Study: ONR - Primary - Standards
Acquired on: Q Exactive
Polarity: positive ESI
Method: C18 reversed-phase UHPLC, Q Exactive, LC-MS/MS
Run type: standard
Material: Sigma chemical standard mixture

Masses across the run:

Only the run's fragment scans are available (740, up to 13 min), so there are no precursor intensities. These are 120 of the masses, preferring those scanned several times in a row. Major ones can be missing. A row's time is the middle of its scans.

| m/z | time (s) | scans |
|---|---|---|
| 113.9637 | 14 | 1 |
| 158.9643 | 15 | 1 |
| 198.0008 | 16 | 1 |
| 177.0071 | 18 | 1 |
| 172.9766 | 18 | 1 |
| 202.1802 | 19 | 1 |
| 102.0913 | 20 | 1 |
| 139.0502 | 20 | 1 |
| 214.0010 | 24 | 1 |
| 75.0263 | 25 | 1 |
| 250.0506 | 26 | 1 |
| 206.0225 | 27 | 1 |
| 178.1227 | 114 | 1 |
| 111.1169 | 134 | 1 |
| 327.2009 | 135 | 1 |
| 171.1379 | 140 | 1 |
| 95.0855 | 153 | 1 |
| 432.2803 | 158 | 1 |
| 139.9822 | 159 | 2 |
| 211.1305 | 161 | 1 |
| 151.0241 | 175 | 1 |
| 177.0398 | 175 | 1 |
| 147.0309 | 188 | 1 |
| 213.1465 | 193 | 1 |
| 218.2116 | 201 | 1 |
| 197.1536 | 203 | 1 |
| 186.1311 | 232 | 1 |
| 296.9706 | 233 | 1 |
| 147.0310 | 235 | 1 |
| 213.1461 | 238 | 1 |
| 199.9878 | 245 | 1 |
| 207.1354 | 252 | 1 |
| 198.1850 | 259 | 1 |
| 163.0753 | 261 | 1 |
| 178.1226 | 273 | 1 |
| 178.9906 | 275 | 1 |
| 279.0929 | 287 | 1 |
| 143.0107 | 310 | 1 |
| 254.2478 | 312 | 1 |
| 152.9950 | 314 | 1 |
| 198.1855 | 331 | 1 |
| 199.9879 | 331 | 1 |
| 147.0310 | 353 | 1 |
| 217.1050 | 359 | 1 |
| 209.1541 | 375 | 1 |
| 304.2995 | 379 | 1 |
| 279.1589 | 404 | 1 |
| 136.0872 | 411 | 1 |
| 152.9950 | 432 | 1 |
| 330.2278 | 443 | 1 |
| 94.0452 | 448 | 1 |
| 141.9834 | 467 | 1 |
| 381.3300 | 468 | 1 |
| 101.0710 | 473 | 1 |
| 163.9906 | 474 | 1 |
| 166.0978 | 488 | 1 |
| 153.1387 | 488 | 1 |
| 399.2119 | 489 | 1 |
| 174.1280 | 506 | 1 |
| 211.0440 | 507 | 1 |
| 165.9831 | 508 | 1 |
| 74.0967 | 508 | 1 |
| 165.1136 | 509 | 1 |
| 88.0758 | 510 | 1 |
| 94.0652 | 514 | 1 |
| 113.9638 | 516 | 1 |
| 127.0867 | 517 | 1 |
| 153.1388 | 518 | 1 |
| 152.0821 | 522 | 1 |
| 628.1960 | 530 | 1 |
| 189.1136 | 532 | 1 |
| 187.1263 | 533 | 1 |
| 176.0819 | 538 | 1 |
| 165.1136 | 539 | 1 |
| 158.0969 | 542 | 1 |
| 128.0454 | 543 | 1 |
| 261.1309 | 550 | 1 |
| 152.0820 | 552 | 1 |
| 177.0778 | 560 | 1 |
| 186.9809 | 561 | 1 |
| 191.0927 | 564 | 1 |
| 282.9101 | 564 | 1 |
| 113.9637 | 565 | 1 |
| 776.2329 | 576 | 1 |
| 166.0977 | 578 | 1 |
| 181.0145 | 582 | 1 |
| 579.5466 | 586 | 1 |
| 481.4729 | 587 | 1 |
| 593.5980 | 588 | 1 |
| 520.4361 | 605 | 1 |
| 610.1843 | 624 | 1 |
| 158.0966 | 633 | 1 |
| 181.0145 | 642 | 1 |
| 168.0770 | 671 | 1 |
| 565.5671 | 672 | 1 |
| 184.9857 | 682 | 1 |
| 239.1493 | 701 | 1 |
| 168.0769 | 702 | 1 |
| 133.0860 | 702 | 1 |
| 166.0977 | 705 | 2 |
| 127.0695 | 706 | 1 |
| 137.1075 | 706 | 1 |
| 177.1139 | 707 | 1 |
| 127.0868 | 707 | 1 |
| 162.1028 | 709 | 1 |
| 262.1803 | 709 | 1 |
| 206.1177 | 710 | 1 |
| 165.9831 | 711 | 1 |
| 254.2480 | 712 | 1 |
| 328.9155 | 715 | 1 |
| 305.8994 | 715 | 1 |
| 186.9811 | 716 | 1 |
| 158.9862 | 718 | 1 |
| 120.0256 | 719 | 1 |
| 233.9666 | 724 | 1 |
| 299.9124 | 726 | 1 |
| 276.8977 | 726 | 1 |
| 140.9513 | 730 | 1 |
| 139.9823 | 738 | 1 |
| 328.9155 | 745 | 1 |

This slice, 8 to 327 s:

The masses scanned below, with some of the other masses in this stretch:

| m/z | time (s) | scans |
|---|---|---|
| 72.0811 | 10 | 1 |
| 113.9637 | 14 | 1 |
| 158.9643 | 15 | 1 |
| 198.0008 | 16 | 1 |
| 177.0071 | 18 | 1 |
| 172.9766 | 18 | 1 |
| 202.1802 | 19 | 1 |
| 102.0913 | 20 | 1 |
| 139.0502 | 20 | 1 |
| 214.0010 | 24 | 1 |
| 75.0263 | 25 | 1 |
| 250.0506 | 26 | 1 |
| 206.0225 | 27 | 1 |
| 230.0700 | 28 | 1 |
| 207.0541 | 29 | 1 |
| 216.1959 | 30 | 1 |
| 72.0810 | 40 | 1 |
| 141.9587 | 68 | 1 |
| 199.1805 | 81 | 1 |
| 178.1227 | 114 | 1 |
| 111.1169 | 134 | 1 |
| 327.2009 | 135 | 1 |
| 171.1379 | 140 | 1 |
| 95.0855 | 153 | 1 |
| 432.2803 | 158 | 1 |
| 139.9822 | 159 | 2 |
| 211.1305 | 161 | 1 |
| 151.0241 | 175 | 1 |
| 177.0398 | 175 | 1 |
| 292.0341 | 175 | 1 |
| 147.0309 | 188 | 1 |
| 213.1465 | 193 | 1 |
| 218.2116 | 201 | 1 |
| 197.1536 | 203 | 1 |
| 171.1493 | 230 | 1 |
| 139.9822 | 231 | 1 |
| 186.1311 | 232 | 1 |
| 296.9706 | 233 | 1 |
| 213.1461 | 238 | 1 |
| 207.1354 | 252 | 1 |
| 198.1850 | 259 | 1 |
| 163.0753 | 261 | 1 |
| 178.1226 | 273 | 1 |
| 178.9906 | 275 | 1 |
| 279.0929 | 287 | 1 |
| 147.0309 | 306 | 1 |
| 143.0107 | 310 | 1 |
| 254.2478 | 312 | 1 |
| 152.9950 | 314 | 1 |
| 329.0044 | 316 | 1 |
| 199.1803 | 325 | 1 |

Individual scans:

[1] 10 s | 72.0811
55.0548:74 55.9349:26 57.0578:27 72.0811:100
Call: C4H10N+; most likely C4H9N as [M+H]+. No structure assigned.
Structure candidates, most likely first: Pyrrolidine, C1CCNC1 as [M+H]+ (0.24); 1-amino-2-methylpropan-2-ol, CC(C)(O)CN as [M+H-H2O]+ (0.05); none of these (0.71)
Peaks: 55.0548 = C4H7+ (NH3 lost); 72.0811 = precursor

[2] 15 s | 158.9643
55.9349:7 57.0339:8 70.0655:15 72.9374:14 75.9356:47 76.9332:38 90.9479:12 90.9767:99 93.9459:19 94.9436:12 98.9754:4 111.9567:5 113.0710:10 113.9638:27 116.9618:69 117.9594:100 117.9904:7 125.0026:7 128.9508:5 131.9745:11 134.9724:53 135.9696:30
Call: Reads as salt cluster ion.

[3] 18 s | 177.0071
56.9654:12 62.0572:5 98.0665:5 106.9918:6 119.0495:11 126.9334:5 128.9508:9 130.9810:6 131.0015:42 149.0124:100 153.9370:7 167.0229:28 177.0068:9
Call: Reads as calcium adduct ion (CaC4H9O5+).

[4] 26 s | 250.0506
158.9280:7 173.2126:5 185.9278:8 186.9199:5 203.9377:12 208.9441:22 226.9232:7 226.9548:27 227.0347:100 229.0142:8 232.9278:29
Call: Reads as inorganic or metal-containing ion.

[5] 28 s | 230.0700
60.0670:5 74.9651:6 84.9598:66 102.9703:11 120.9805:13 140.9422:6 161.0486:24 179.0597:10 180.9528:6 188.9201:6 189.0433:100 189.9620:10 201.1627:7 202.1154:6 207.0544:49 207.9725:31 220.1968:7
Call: Reads as calcium adduct ion (CaC8H16NO4+).

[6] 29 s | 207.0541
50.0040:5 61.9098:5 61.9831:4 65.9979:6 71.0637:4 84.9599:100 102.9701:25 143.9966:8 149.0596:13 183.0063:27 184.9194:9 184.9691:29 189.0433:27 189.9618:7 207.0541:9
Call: Reads as calcium adduct ion (CaC6H15O5+).

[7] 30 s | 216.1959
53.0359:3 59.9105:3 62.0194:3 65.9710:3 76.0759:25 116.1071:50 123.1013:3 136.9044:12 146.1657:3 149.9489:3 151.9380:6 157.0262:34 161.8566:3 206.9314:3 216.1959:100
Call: C12H26NO2+; most likely C12H25NO2 as [M+H]+. No structure assigned. This scan alone may not settle the call.
Peaks: 76.0759 = C3H10NO+; 116.1071 = C6H14NO+; 216.1959 = precursor

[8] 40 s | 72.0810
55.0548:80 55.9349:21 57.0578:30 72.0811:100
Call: C4H10N+; most likely C4H9N as [M+H]+. No structure assigned. This scan alone may not settle the call.
Structure candidates, most likely first: Pyrrolidine, C1CCNC1 as [M+H]+ (0.38); 1-amino-2-methylpropan-2-ol, CC(C)(O)CN as [M+H-H2O]+ (0.05); none of these (0.57)
Peaks: 55.0548 = C4H7+ (NH3 lost); 72.0811 = precursor

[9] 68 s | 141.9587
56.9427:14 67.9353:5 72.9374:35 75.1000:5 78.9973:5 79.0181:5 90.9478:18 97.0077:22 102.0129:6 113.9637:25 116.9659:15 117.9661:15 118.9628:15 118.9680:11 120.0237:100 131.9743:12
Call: Reads as inorganic or metal-containing ion.

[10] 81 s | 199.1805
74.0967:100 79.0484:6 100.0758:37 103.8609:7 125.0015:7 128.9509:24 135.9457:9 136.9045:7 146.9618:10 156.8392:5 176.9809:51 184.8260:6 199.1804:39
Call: C11H23N2O+; most likely C11H22N2O as [M+H]+. No structure assigned. Class: Organic carbonic acids and derivatives. This scan alone may not settle the call.
Structure candidates for C11H22N2O [M+H]+, most likely first: 3-cyclohexyl-1,1-diethylurea, CCN(CC)C(=O)NC1CCCCC1 (0.16); none of these (0.84)
Peaks: 74.0967 = C4H12N+; 100.0758 = C5H10NO+ (C6H13N lost); 199.1804 = precursor

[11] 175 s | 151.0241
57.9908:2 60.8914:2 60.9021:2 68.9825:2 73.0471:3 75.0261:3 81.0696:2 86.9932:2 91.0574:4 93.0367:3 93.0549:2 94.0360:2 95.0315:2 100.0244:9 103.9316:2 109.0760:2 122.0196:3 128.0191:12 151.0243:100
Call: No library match. No formula scored well.

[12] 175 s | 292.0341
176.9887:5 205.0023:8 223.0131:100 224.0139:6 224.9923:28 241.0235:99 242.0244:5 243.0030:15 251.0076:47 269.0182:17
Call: Reads as metal adduct ion.

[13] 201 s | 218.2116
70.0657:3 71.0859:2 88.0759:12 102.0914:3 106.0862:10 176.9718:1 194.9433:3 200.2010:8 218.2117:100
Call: [M+H]+ of C12H27NO2; best candidate, uncertain: 2-[2-hydroxyethyl(octyl)amino]ethanol, CCCCCCCCN(CCO)CCO.
Structure candidates, most likely first: 2-[2-hydroxyethyl(octyl)amino]ethanol, CCCCCCCCN(CCO)CCO as [M+H]+ (0.57); Dodecanoic acid, CCCCCCCCCCCC(=O)O as [M+NH4]+ (0.07); none of these (0.36)
Peaks: 70.0657 = C4H8N+; 71.0859 = C5H11+; 88.0759 = C4H10NO+; 102.0914 = C5H12NO+; 106.0862 = C4H12NO2+; 200.2010 = C12H26NO+ (H2O lost); 218.2117 = precursor

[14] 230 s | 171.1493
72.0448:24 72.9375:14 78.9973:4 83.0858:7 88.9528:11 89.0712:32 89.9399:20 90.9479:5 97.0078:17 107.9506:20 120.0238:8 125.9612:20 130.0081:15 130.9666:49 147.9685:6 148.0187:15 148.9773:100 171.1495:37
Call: Ion formula probably C9H19N2O+. Much of the strong signal is not assigned to this ion.

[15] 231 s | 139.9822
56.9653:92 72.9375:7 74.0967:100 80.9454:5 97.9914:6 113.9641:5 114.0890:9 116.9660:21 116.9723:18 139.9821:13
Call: Reads as inorganic or metal-containing ion.

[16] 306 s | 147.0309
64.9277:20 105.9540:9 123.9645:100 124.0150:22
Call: Reads as inorganic or metal-containing ion.

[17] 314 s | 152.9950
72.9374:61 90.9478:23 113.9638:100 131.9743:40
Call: Reads as inorganic or metal-containing ion.

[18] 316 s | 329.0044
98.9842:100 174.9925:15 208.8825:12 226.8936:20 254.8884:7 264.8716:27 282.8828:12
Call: Reads as inorganic or metal-containing ion.

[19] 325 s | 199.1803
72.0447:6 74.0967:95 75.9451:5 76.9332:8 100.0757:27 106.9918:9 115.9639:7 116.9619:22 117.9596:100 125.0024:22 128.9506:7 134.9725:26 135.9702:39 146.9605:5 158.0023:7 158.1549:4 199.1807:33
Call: C11H23N2O+; most likely C11H22N2O as [M+H]+. No structure assigned. Much of the strong signal is not assigned to this ion.

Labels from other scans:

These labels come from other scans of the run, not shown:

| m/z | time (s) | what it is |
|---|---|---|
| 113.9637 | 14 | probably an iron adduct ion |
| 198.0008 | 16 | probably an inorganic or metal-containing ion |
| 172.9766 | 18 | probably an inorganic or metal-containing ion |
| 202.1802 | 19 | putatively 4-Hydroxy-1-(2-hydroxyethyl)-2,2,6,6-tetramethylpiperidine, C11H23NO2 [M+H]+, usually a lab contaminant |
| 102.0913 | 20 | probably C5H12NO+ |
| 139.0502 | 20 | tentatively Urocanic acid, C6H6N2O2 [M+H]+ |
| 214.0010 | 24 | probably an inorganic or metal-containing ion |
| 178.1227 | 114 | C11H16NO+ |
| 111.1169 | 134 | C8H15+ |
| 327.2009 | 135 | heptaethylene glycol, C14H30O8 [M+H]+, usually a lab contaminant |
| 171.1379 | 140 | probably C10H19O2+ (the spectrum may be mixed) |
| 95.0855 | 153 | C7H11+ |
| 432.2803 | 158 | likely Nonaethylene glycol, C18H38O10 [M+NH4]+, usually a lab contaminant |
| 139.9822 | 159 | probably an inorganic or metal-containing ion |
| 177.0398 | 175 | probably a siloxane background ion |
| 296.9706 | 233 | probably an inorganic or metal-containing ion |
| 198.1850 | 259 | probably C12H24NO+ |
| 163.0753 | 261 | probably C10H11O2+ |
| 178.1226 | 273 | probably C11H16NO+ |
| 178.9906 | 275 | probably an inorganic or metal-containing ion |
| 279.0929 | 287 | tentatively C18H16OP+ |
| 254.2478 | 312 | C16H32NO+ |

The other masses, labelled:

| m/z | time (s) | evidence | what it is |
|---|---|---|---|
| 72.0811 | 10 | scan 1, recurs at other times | probably C4H9N [M+H]+ (perhaps background, or a peak's tail) |
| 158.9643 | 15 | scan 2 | probably a salt cluster ion |
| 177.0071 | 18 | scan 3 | probably a calcium adduct ion |
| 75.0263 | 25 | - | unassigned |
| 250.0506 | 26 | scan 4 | probably an inorganic or metal-containing ion |
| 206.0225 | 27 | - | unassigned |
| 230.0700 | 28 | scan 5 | probably a calcium adduct ion |
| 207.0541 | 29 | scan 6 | probably a calcium adduct ion |
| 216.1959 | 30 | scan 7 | probably C12H25NO2 [M+H]+ |
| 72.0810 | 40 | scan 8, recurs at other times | probably C4H9N [M+H]+ (perhaps background, or a peak's tail) |
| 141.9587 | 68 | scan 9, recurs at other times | probably an inorganic or metal-containing ion (perhaps background, or a peak's tail) |
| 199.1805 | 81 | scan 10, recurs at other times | probably C11H22N2O [M+H]+ (perhaps background, or a peak's tail) |
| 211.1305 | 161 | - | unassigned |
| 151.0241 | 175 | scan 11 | unassigned |
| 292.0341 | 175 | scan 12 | probably a metal adduct ion |
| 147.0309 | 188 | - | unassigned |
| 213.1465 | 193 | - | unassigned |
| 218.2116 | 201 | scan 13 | tentatively 2-[2-hydroxyethyl(octyl)amino]ethanol, C12H27NO2 [M+H]+, usually a lab contaminant |
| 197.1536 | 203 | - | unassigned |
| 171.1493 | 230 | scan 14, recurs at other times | tentatively C9H19N2O+ (the spectrum may be mixed) (perhaps background, or a peak's tail) |
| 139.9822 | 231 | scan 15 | probably an inorganic or metal-containing ion |
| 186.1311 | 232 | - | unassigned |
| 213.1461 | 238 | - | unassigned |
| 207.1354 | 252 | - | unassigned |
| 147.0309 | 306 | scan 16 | probably an inorganic or metal-containing ion |
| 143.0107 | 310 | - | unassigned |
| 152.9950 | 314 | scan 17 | probably an inorganic or metal-containing ion |
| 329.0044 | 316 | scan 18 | probably an inorganic or metal-containing ion |
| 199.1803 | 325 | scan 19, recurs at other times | probably C11H22N2O [M+H]+ (the spectrum may be mixed) (perhaps background, or a peak's tail) |